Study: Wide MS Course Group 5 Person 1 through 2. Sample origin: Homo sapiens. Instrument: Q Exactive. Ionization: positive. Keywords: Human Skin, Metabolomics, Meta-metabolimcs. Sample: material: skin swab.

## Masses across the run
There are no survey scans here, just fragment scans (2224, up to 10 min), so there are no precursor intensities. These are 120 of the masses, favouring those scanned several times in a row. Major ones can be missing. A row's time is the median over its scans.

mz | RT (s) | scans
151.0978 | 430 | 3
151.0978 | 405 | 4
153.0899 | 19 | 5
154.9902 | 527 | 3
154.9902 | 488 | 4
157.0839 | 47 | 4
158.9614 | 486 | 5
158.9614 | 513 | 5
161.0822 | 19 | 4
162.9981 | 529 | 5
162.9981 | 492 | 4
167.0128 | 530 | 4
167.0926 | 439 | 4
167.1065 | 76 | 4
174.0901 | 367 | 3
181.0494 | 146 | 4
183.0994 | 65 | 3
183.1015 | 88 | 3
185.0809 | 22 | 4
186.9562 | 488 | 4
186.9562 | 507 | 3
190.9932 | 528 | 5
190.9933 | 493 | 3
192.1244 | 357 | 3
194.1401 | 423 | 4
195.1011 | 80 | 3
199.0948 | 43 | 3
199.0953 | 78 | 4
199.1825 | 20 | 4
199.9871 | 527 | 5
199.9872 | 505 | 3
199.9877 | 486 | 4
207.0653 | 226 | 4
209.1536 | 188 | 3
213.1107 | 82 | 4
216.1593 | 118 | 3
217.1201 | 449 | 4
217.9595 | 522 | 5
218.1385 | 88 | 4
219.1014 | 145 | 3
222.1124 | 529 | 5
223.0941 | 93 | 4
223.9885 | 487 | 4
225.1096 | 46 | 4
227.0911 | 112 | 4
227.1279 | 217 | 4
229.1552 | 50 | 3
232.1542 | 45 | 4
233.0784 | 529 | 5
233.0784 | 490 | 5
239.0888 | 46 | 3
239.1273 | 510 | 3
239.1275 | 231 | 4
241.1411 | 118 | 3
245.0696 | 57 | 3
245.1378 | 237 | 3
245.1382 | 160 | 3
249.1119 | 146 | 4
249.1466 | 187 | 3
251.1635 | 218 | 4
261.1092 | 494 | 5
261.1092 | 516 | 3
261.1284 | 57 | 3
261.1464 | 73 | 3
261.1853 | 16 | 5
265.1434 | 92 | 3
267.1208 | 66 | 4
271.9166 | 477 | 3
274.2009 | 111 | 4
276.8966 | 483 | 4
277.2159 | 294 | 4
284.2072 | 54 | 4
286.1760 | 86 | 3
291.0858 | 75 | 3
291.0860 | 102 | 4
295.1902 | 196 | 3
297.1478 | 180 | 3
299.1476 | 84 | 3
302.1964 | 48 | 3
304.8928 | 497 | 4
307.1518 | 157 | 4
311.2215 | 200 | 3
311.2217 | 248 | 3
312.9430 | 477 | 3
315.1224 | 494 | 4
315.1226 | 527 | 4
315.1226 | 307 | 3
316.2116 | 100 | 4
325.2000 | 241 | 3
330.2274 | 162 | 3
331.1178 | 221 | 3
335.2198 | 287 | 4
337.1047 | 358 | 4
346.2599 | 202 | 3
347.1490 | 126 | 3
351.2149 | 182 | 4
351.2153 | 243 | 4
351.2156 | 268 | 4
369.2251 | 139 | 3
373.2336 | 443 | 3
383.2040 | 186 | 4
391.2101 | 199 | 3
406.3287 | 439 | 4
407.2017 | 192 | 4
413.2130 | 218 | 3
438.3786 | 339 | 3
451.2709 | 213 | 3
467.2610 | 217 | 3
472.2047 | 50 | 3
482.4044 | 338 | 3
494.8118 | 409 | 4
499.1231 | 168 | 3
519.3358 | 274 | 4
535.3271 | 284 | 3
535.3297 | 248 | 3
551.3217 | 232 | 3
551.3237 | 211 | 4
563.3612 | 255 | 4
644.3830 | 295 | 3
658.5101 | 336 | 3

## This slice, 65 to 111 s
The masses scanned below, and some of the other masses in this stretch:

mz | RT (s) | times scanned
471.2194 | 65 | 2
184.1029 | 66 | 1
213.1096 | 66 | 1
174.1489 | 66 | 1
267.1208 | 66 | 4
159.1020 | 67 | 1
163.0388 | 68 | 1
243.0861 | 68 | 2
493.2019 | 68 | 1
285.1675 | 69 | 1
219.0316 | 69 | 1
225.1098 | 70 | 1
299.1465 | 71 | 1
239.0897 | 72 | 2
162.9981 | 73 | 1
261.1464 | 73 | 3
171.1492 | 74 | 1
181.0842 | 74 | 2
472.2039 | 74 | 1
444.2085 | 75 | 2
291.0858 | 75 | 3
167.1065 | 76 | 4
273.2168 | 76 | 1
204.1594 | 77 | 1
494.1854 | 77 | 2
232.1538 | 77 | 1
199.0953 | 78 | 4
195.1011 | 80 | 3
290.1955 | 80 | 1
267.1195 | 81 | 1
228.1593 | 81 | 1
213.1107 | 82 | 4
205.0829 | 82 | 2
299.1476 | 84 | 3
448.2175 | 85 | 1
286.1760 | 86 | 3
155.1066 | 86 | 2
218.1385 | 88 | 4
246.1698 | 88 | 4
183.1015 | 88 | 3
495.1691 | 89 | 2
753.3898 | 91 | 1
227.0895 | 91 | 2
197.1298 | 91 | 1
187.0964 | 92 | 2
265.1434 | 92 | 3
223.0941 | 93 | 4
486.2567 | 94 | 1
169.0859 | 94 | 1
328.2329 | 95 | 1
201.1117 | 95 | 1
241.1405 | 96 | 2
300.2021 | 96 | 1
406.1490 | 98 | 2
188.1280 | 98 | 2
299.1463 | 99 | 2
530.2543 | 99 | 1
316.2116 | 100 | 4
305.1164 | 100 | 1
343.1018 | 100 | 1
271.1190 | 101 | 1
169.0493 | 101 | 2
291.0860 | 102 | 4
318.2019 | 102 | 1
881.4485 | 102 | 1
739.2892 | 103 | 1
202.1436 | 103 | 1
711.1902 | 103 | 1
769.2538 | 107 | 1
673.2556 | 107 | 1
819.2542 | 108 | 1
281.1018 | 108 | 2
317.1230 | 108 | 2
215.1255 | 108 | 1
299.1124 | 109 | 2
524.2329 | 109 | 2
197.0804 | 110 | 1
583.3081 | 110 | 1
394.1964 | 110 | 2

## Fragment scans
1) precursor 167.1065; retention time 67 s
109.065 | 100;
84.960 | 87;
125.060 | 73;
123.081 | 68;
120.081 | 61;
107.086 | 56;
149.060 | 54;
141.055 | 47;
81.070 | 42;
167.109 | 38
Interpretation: Losses from the precursor: C3H6 to 125.060, C2H4O2 to 107.086. Fragments with one fitting formula: 125.060 C7H9O2+, 120.081 C8H10N+, 109.065 C7H9O+, 107.086 C8H11+, 81.070 C6H9+. Often a marker: 120.081 (phenylalanine immonium); isomers are possible. No confident formula. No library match.

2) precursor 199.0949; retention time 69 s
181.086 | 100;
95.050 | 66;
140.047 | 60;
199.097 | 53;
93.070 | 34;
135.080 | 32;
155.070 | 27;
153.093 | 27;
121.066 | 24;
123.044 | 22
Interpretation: Losses from the precursor: H2O to 181.086. Fragments with one fitting formula: 123.044 C7H7O2+. No confident formula. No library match.

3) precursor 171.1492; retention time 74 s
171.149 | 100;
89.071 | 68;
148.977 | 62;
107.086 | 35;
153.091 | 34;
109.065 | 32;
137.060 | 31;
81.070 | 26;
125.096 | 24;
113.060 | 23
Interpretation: Ion C9H19N2O+, likely [M+H]+ of C9H18N2O; structure open.

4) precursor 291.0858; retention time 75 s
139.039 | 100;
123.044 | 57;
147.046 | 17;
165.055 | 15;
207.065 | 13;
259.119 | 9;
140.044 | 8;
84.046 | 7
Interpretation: [M+H]+, C15H14O6, Oc1cc(O)c2c(c1)OC(c1ccc(O)c(O)c1)C(O)C2, epicatechin [level 2] The spectrum does not separate it from 3`,4,4`,5,7-Pentahydroxyflavan (Oc1cc(O)c2c(c1)OC(c1ccc(O)c(O)c1)CC2O).
Annotated peaks: 207.065: C11H11O4+ loss of C4H4O2 | 165.055: C9H9O3+ loss of C6H6O3 | 139.039: C7H7O3+ loss of C8H8O3 | 123.044: C7H7O2+ loss of C8H8O4

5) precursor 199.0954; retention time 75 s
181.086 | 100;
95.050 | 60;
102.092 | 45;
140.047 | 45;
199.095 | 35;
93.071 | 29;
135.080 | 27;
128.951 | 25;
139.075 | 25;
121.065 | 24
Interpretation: Ion C10H15O4+, likely [M+H]+ of C10H14O4; structure open.
Annotated peaks: 199.095: C10H15O4+ precursor | 181.086: C10H13O3+ loss of H2O | 140.047: C7H8O3+• | 139.075: C8H11O2+ loss of C2H4O2 | 121.065: C8H9O+ loss of C2H6O3 | 95.050: C6H7O+ loss of C4H8O3

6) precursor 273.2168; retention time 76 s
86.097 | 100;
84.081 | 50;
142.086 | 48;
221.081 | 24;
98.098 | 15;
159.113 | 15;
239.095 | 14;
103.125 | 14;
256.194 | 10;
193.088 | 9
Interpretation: Tentative composition C14H29N2O3+. This spectrum alone may not be enough to confirm it.
Annotated peaks: 159.113: C7H15N2O2+ loss of C7H14O | 142.086: C7H12NO2+ loss of C7H17NO | 86.097: C5H12N+ loss of C9H17NO3 | 84.081: C5H10N+ loss of C9H19NO3

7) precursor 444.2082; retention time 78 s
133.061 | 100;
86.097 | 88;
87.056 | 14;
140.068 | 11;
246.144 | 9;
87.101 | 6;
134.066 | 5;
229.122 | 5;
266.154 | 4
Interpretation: Ion C18H30N5O8+, likely [M+H]+ of C18H29N5O8; structure open.
Ranked candidates for C18H29N5O8 [M+H]+: 16% CC(C)CC(NC(=O)C(CO)NC(=O)C1CCC(=O)N1)C(=O)NC(CC(N)=O)C(=O)O (in silico) | 84% none of these
Annotated peaks: 246.144: C10H20N3O4+ loss of C8H10N2O4 | 229.122: C15H17O2+ | 133.061: C4H9N2O3+ | 87.056: C3H7N2O+ | 86.097: C5H12N+

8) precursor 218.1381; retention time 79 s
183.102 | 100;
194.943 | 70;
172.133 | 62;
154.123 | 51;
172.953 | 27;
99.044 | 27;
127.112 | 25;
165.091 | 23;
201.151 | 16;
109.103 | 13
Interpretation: The ion is C10H20NO4+. A better scan would help confirm this.
Annotated peaks: 183.102: C10H15O3+ loss of H2O + NH3 | 172.133: C9H18NO2+ loss of CH2O2 | 165.091: C10H13O2+ loss of 2 H2O + NH3 | 154.123: C9H16NO+ loss of CH2O2 + H2O | 127.112: C8H15O+ loss of C2H5NO3 | 99.044: C5H7O2+ loss of C5H13NO2

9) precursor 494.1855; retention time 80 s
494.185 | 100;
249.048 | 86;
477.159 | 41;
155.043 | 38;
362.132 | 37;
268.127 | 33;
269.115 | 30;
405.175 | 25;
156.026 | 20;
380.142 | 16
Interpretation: Ion C19H29N5NaO9+, likely [M+Na]+ of C19H29N5O9; structure open.
Annotated peaks: 494.185: C19H29N5NaO9+ precursor | 477.159: C19H26N4NaO9+ loss of NH3 | 405.175: C17H26N4NaO6+ loss of C2H3NO3 | 269.115: C15H18NaO3+ | 156.026: C4H7NNaO4+ | 155.043: C4H8N2NaO3+

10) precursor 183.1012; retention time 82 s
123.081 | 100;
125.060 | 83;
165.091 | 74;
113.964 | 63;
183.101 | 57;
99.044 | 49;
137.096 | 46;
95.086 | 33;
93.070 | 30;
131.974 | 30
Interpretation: The ion is C10H15O3+.
Annotated peaks: 183.101: C10H15O3+ precursor | 165.091: C10H13O2+ loss of H2O | 137.096: C9H13O+ loss of CH2O2 | 125.060: C7H9O2+ loss of C3H6O | 99.044: C5H7O2+ loss of C5H8O | 95.086: C7H11+ loss of C3H4O3 | 93.070: C7H9+ loss of C3H6O3

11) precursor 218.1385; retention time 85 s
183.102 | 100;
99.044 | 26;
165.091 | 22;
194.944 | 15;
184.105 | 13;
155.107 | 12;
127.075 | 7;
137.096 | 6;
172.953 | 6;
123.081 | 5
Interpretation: Ion C10H20NO4+, likely [M+NH4]+ of C10H16O4; structure open.
Ranked candidates for C10H16O4 [M+NH4]+: 18% 6,9-dioxo-decanoic acid, CC(=O)CCC(=O)CCCCC(=O)O | 82% none of these
Annotated peaks: 183.102: C10H15O3+ loss of H2O + NH3 | 165.091: C10H13O2+ loss of 2 H2O + NH3 | 155.107: C9H15O2+ loss of CH5NO2 | 137.096: C9H13O+ | 127.075: C7H11O2+ loss of C3H9NO2 | 99.044: C5H7O2+ loss of C5H13NO2

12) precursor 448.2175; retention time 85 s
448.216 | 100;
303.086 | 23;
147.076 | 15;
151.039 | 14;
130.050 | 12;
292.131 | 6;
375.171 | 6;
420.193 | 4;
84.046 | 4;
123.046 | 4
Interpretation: Fragments with one fitting formula: 147.076 C5H11N2O3+, 130.050 C5H8NO3+. No confident formula. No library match.

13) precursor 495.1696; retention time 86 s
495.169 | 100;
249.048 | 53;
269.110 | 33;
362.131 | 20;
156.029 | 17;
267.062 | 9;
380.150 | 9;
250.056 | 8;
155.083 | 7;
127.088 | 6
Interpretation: Ion C19H28N4NaO10+, likely [M+Na]+ of C19H28N4O10; structure open.
Ranked candidates for C19H28N4O10 [M+Na]+: 9% CC(C)CC(NC(=O)C(CC(=O)O)NC(=O)C1CCC(=O)N1)C(=O)NC(CC(=O)O)C(=O)O (in silico) | 3% CCC(C)C(NC(=O)C(CC(=O)O)NC(=O)C1CCC(=O)N1)C(=O)NC(CC(=O)O)C(=O)O (in silico) | 88% none of these
Annotated peaks: 495.169: C19H28N4NaO10+ precursor | 362.131: C15H21N3NaO6+ loss of C4H7NO4 | 250.056: C8H12NO8+ | 156.029: C6H6NO4+

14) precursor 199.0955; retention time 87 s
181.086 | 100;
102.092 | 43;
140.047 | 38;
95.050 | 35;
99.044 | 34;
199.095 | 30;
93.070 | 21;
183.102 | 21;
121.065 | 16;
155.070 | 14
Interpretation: Ion C10H15O4+, likely [M+H]+ of C10H14O4; structure open.
Annotated peaks: 199.095: C10H15O4+ precursor | 181.086: C10H13O3+ loss of H2O | 155.070: C8H11O3+ loss of C2H4O | 140.047: C7H8O3+• | 121.065: C8H9O+ loss of C2H6O3 | 99.044: C5H7O2+ loss of C5H8O2 | 95.050: C6H7O+ loss of C4H8O3 | 93.070: C7H9+ loss of C3H6O4

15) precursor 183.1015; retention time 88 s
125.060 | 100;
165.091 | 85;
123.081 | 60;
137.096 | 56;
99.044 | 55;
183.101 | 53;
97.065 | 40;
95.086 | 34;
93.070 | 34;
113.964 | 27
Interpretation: Appears at about the same time as scan 11, and together they fit one molecule, C10H16O4, as [M+NH4]+ there and [M+H-H2O]+ here. That would make the ion C10H15O3+.
Annotated peaks: 183.101: C10H15O3+ precursor | 165.091: C10H13O2+ loss of H2O | 137.096: C9H13O+ loss of CH2O2 | 125.060: C7H9O2+ loss of C3H6O | 99.044: C5H7O2+ loss of C5H8O | 97.065: C6H9O+ loss of C4H6O2 | 95.086: C7H11+ loss of C3H4O3 | 93.070: C7H9+ loss of C3H6O3

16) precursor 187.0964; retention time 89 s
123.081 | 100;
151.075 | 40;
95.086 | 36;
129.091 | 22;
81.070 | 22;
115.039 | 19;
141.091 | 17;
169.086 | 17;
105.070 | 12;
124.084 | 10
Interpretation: The ion is C9H15O4+.
Annotated peaks: 169.086: C9H13O3+ loss of H2O | 151.075: C9H11O2+ loss of 2 H2O | 141.091: C8H13O2+ loss of CH2O2 | 129.091: C7H13O2+ loss of C2H2O2 | 115.039: C5H7O3+ loss of C4H8O | 105.070: C8H9+ | 95.086: C7H11+ loss of C2H4O4 | 81.070: C6H9+ loss of C3H6O4

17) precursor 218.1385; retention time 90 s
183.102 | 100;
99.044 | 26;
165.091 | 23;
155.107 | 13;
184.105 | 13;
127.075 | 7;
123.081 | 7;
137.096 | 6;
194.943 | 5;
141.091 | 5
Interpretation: Ion C10H20NO4+, likely [M+NH4]+ of C10H16O4; structure open.
Ranked candidates for C10H16O4 [M+NH4]+: 18% 6,9-dioxo-decanoic acid, CC(=O)CCC(=O)CCCCC(=O)O | 82% none of these
Annotated peaks: 183.102: C10H15O3+ loss of H2O + NH3 | 165.091: C10H13O2+ loss of 2 H2O + NH3 | 155.107: C9H15O2+ loss of CH5NO2 | 141.091: C8H13O2+ loss of C2H7NO2 | 137.096: C9H13O+ | 127.075: C7H11O2+ loss of C3H9NO2 | 99.044: C5H7O2+ loss of C5H13NO2

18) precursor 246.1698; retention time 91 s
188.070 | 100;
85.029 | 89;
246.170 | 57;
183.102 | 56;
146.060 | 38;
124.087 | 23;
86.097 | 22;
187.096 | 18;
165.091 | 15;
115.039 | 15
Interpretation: Tentative composition C12H24NO4+.
Annotated peaks: 246.170: C12H24NO4+ precursor | 187.096: C9H15O4+ loss of C3H9N | 183.102: C10H15O3+ | 165.091: C10H13O2+ | 115.039: C5H7O3+ loss of C7H17NO | 86.097: C5H12N+ loss of C7H12O4 | 85.029: C4H5O2+ loss of C8H19NO2

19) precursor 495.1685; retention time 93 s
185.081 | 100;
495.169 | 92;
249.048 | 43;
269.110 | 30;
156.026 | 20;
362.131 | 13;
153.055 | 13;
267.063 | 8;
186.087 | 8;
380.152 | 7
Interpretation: Ion C19H28N4NaO10+, likely [M+Na]+ of C19H28N4O10; structure open. A better scan would help confirm this.
Ranked candidates for C19H28N4O10 [M+Na]+: 8% CC(C)CC(NC(=O)C(CC(=O)O)NC(=O)C1CCC(=O)N1)C(=O)NC(CC(=O)O)C(=O)O (in silico) | 3% CCC(C)C(NC(=O)C(CC(=O)O)NC(=O)C1CCC(=O)N1)C(=O)NC(CC(=O)O)C(=O)O (in silico) | 89% none of these
Annotated peaks: 495.169: C19H28N4NaO10+ precursor | 362.131: C15H21N3NaO6+ loss of C4H7NO4 | 156.026: C4H7NNaO4+ | 153.055: C8H9O3+

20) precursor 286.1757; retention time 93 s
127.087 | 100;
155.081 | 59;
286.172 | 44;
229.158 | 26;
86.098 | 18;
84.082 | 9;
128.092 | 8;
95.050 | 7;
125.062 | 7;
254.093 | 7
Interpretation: Tentative composition C13H24N3O4+. This spectrum alone may not be enough to confirm it.
Annotated peaks: 155.081: C7H11N2O2+ loss of C6H13NO2 | 127.087: C6H11N2O+ loss of C7H13NO3

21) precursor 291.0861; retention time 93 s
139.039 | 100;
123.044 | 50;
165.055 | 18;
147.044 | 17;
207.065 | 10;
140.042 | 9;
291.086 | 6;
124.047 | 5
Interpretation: C15H14O6, seen as [M+H]+. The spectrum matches epicatechin, Oc1cc(O)c2c(c1)OC(c1ccc(O)c(O)c1)C(O)C2 (MSI level 2). Alternative with the same formula: 3`,4,4`,5,7-Pentahydroxyflavan (Oc1cc(O)c2c(c1)OC(c1ccc(O)c(O)c1)CC2O).
Annotated peaks: 291.086: C15H15O6+ precursor | 207.065: C11H11O4+ loss of C4H4O2 | 165.055: C9H9O3+ loss of C6H6O3 | 147.044: C9H7O2+ loss of C6H8O4 | 139.039: C7H7O3+ loss of C8H8O3 | 123.044: C7H7O2+ loss of C8H8O4

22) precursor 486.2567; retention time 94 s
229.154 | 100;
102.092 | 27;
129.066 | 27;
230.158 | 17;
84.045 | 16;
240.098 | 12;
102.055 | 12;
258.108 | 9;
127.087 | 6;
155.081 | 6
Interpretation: Ion C21H36N5O8+, likely [M+H]+ of C21H35N5O8; structure open.
Ranked candidates for C21H35N5O8 [M+H]+: 5% CCC(C)C(NC(=O)C1CCCN1C(=O)C(CCC(N)=O)NC(=O)C(N)CCC(=O)O)C(=O)O (in silico) | 5% CC(C)CC(NC(=O)C1CCCN1C(=O)C(CCC(N)=O)NC(=O)C(N)CCC(=O)O)C(=O)O (in silico) | 90% none of these
Annotated peaks: 258.108: C10H16N3O5+ | 240.098: C10H14N3O4+ | 229.154: C11H21N2O3+ | 155.081: C7H11N2O2+ | 129.066: C5H9N2O2+ | 127.087: C6H11N2O+ | 102.092: C5H12NO+ | 102.055: C4H8NO2+ | 84.045: C4H6NO+

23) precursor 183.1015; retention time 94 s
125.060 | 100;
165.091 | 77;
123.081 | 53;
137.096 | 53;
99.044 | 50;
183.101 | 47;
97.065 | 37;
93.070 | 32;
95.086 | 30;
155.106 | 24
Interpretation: Appears at about the same time as scan 11, and together they fit one molecule, C10H16O4, as [M+NH4]+ there and [M+H-H2O]+ here. That would make the ion C10H15O3+.
Annotated peaks: 183.101: C10H15O3+ precursor | 165.091: C10H13O2+ loss of H2O | 155.106: C9H15O2+ loss of CO | 137.096: C9H13O+ loss of CH2O2 | 125.060: C7H9O2+ loss of C3H6O | 99.044: C5H7O2+ loss of C5H8O | 97.065: C6H9O+ loss of C4H6O2 | 95.086: C7H11+ loss of C3H4O3 | 93.070: C7H9+ loss of C3H6O3

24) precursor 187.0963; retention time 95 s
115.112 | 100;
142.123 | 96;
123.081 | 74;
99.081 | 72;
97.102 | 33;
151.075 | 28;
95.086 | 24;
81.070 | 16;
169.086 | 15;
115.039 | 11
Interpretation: Ion C9H15O4+, likely [M+H]+ of C9H14O4; structure open. A better scan would help confirm this.
Annotated peaks: 169.086: C9H13O3+ loss of H2O | 151.075: C9H11O2+ loss of 2 H2O | 115.112: C7H15O+ loss of C2O3 | 115.039: C5H7O3+ loss of C4H8O | 99.081: C6H11O+ loss of C3H4O3 | 97.102: C7H13+ loss of C2H2O4 | 95.086: C7H11+ loss of C2H4O4 | 81.070: C6H9+ loss of C3H6O4

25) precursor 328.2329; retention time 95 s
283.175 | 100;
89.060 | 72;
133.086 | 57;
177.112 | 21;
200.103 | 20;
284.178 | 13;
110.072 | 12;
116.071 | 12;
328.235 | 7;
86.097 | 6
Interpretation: Tentatively CCOCCOCCOCCOCCOCCOCCO (C14H30O7, [M+NH4]+).
Ranked candidates for C14H30O7 [M+NH4]+: 59% CCOCCOCCOCCOCCOCCOCCO | 41% none of these
Annotated peaks: 328.235: C14H34NO7+ precursor | 283.175: C12H27O7+ loss of C2H7N | 177.112: C8H17O4+ | 133.086: C6H13O3+ | 89.060: C4H9O2+

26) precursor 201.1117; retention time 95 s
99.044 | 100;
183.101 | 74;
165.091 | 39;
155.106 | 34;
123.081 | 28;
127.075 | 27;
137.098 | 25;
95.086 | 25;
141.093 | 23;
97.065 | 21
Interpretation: The ion is C10H17O4+.
Annotated peaks: 183.101: C10H15O3+ loss of H2O | 165.091: C10H13O2+ loss of 2 H2O | 155.106: C9H15O2+ loss of CH2O2 | 127.075: C7H11O2+ loss of C3H6O2 | 99.044: C5H7O2+ loss of C5H10O2 | 97.065: C6H9O+ loss of C4H8O3 | 95.086: C7H11+ loss of C3H6O4

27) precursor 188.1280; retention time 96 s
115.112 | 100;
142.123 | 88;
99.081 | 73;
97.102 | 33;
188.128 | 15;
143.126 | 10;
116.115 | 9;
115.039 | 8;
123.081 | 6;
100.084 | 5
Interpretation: Tentatively 2-amino-4-oxononanoic acid, CCCCCC(=O)CC(N)C(=O)O (C9H17NO3, [M+H]+).
Ranked candidates for C9H17NO3 [M+H]+: 63% 2-amino-4-oxononanoic acid, CCCCCC(=O)CC(N)C(=O)O | 37% none of these
Annotated peaks: 188.128: C9H18NO3+ precursor | 142.123: C8H16NO+ loss of CH2O2 | 115.112: C7H15O+ loss of C2H3NO2 | 115.039: C5H7O3+ loss of C4H11N | 99.081: C6H11O+ loss of C3H7NO2 | 97.102: C7H13+ loss of C2H5NO3

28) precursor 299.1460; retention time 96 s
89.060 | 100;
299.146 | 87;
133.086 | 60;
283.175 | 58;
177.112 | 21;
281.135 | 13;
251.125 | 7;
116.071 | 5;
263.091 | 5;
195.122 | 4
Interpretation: Losses from the precursor: H2O to 281.135. Fragments with one fitting formula: 133.086 C6H13O3+, 116.071 C5H10NO2+, 89.060 C4H9O2+. Often a marker: 133.086 (polyethylene glycol unit), 89.060 (polyethylene glycol unit); isomers are possible. No confident formula. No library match.

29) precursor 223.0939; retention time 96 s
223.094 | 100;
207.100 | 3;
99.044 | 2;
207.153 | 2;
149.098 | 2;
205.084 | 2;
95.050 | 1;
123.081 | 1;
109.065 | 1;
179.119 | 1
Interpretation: Ion C10H16NaO4+, likely [M+Na]+ of C10H16O4; structure open.

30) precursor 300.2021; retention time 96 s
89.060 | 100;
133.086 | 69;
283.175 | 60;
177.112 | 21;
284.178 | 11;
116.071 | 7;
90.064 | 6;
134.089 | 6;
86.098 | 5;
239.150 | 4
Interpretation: [M+NH4]+ of C12H26O7: Hexaethylene glycol, OCCOCCOCCOCCOCCOCCO.
Ranked candidates for C12H26O7 [M+NH4]+: 91% Hexaethylene glycol, OCCOCCOCCOCCOCCOCCO | 9% none of these
Annotated peaks: 283.175: C12H27O7+ loss of NH3 | 239.150: C10H23O6+ (*OCCOCCOCCOCCOCCO) | 133.086: C6H13O3+ (*CCOCCOCCO) | 89.060: C4H9O2+ (*CCOCCO)

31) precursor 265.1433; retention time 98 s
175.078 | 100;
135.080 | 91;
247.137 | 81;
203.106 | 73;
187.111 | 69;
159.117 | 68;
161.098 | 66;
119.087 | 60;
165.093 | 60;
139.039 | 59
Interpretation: Fragments with one fitting formula: 159.117 C12H15+. No confident formula. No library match.

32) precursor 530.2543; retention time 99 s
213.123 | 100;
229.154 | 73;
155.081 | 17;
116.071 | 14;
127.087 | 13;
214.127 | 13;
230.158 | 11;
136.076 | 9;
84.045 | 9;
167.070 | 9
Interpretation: Fragments with one fitting formula: 136.076 C8H10NO+, 127.087 C6H11N2O+, 116.071 C5H10NO2+, 84.045 C4H6NO+. No confident formula. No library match.

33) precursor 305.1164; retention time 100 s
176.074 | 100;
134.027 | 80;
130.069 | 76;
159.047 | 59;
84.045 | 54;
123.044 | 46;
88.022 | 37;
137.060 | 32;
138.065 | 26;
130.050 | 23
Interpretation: Ion C12H21N2O5S+, likely [M+H]+ of C12H20N2O5S; structure open.
Ranked candidates for C12H20N2O5S [M+H]+: 23% C=CCSCCC(NC(=O)CCC(N)C(=O)O)C(=O)O (in silico) | 4% CCC=CSCC(NC(=O)CCC(N)C(=O)O)C(=O)O | 73% none of these
Annotated peaks: 176.074: C7H14NO2S+ loss of C5H7NO3 | 159.047: C7H11O2S+ loss of C5H10N2O3 | 137.060: C8H9O2+ loss of C4H12N2O3S | 134.027: C4H8NO2S+ loss of C8H13NO3 | 130.069: C6H12NS+ loss of C6H9NO5 | 130.050: C5H8NO3+ loss of C7H13NO2S | 123.044: C7H7O2+ loss of C5H14N2O3S | 88.022: C3H6NS+ | 84.045: C4H6NO+

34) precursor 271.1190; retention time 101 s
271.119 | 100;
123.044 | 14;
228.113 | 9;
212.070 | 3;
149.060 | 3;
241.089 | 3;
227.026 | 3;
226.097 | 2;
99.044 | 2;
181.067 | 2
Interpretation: Losses from the precursor: HNCO to 228.113, CH3NO to 226.097. Fragments with one fitting formula: 123.044 C7H7O2+, 99.044 C5H7O2+. Formula candidates: C14H15N4O2+, score 0.48. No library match.

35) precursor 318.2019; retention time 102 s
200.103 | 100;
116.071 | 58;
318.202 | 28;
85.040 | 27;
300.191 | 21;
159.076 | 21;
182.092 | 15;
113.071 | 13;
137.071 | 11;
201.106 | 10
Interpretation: Tentative composition C14H28N3O5+.
Annotated peaks: 318.202: C14H28N3O5+ precursor | 300.191: C14H26N3O4+ loss of H2O | 200.103: C8H14N3O3+ loss of C6H14O2 | 159.076: C6H11N2O3+ loss of C8H17NO2 | 137.071: C7H9N2O+ | 116.071: C5H10NO2+ | 113.071: C5H9N2O+ | 85.040: C3H5N2O+

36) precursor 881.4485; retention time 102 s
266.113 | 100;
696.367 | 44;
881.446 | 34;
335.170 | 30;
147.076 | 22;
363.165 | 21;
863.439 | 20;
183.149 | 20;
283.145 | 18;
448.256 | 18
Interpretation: Losses from the precursor: H2O to 863.439. Fragments with one fitting formula: 147.076 C5H11N2O3+. No confident formula. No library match.

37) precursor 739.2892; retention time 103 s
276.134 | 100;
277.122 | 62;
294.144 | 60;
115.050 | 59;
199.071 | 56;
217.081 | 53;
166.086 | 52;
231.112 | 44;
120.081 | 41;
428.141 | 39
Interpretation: Ion C30H43N8O14+, likely [M+H]+ of C30H42N8O14; structure open.
Annotated peaks: 276.134: C14H18N3O3+ | 231.112: C13H15N2O2+ | 217.081: C8H13N2O5+ | 199.071: C8H11N2O4+ | 166.086: C9H12NO2+ | 120.081: C8H10N+ | 115.050: C4H7N2O2+

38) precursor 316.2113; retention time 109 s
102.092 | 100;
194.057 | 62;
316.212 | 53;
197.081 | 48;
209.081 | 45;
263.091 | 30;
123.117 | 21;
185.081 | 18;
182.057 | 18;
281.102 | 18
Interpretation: The ion is C16H30NO5+. A better scan would help confirm this. Much of the strong signal is not assigned to this ion.

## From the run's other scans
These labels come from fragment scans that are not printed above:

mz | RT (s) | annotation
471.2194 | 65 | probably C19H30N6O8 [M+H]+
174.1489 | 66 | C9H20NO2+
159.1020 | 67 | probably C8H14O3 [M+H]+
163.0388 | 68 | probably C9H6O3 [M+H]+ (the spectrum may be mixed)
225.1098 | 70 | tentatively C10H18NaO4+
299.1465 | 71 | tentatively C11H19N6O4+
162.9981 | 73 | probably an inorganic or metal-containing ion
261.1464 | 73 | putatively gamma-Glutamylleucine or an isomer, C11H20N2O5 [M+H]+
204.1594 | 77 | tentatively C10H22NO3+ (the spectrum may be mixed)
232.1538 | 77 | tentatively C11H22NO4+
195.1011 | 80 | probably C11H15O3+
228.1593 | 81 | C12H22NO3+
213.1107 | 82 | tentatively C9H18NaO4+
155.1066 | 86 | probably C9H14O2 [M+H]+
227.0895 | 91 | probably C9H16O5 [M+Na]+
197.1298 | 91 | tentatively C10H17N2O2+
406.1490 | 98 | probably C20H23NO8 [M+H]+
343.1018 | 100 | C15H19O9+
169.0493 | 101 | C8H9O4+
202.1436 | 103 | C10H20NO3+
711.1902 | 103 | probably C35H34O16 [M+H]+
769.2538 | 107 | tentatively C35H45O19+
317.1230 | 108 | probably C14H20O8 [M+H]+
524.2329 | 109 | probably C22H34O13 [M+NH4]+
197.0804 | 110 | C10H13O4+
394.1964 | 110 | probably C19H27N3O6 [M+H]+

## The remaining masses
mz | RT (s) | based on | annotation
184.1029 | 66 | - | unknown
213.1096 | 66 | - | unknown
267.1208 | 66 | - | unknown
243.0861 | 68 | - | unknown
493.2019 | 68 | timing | probably [M+Na]+ of the molecule that gives 471.2194 (C19H30N6O8)
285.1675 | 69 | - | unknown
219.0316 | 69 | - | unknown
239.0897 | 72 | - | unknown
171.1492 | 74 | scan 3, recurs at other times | probably C9H18N2O [M+H]+ (perhaps background, or a peak's tail)
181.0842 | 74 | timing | probably [M+H-H2O]+ of the molecule that gives 199.0953 (C10H14O4)
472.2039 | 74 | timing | probably [M+H]+ of the molecule that gives 494.1854 (C19H29N5O9)
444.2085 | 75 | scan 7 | probably C18H29N5O8 [M+H]+
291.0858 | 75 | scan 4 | putatively epicatechin or an isomer, C15H14O6 [M+H]+
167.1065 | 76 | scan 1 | unknown
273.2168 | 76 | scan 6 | tentatively C14H29N2O3+
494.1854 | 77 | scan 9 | probably C19H29N5O9 [M+Na]+
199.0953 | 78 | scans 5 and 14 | probably C10H14O4 [M+H]+
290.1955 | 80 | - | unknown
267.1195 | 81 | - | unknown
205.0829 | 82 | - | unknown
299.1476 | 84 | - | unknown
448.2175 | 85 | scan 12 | unknown
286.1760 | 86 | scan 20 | tentatively C13H24N3O4+
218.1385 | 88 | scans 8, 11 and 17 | probably C10H16O4 [M+NH4]+
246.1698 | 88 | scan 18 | tentatively C12H24NO4+
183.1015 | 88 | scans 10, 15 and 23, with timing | probably [M+H-H2O]+ of the molecule that gives 218.1385 (C10H16O4)
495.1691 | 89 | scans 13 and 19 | probably C19H28N4O10 [M+Na]+
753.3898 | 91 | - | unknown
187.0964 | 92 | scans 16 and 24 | probably C9H14O4 [M+H]+
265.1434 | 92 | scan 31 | unknown
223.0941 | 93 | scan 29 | probably C10H16O4 [M+Na]+
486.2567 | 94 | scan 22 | probably C21H35N5O8 [M+H]+
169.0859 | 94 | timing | probably [M+H-H2O]+ of the molecule that gives 187.0964 (C9H14O4)
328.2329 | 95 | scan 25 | tentatively CCOCCOCCOCCOCCOCCOCCO, C14H30O7 [M+NH4]+, usually a lab contaminant
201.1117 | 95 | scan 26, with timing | probably [M+H]+ of the molecule that gives 223.0941 (C10H16O4)
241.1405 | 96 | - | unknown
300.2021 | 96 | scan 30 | Hexaethylene glycol, C12H26O7 [M+NH4]+, usually a lab contaminant
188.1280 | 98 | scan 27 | tentatively 2-amino-4-oxononanoic acid, C9H17NO3 [M+H]+
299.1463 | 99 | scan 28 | unknown
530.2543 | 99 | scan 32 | unknown
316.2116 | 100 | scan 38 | probably C16H30NO5+ (the spectrum may be mixed)
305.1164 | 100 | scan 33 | probably C12H20N2O5S [M+H]+
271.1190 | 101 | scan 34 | unknown
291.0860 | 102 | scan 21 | putatively epicatechin or an isomer, C15H14O6 [M+H]+
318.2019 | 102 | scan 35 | tentatively C14H28N3O5+
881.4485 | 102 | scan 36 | unknown
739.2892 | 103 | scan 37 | probably C30H42N8O14 [M+H]+
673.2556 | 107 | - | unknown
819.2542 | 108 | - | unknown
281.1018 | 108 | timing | probably [M+H-2H2O]+ of the molecule that gives 317.1230 (C14H20O8)
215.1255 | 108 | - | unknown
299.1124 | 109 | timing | probably [M+H-H2O]+ of the molecule that gives 317.1230 (C14H20O8)
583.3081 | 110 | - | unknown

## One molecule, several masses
- At 65 s, 2 masses probably come from one molecule, C19H30N6O8: 471.2194 [M+H]+ and 493.2019 [M+Na]+.
- At 77 s, 2 masses probably come from one molecule, C19H29N5O9: 494.1854 [M+Na]+ and 472.2039 [M+H]+.
- At 78 s, 2 masses probably come from one molecule, C10H14O4: 199.0953 [M+H]+ and 181.0842 [M+H-H2O]+.
- At 88 s, 2 masses probably come from one molecule, C10H16O4: 218.1385 [M+NH4]+ and 183.1015 [M+H-H2O]+.
- At 92 s, 2 masses probably come from one molecule, C9H14O4: 187.0964 [M+H]+ and 169.0859 [M+H-H2O]+.
- At 93 s, 2 masses probably come from one molecule, C10H16O4: 223.0941 [M+Na]+ and 201.1117 [M+H]+.
- At 108 s, 3 masses probably come from one molecule, C14H20O8: 317.1230 [M+H]+, 299.1124 [M+H-H2O]+ and 281.1018 [M+H-2H2O]+.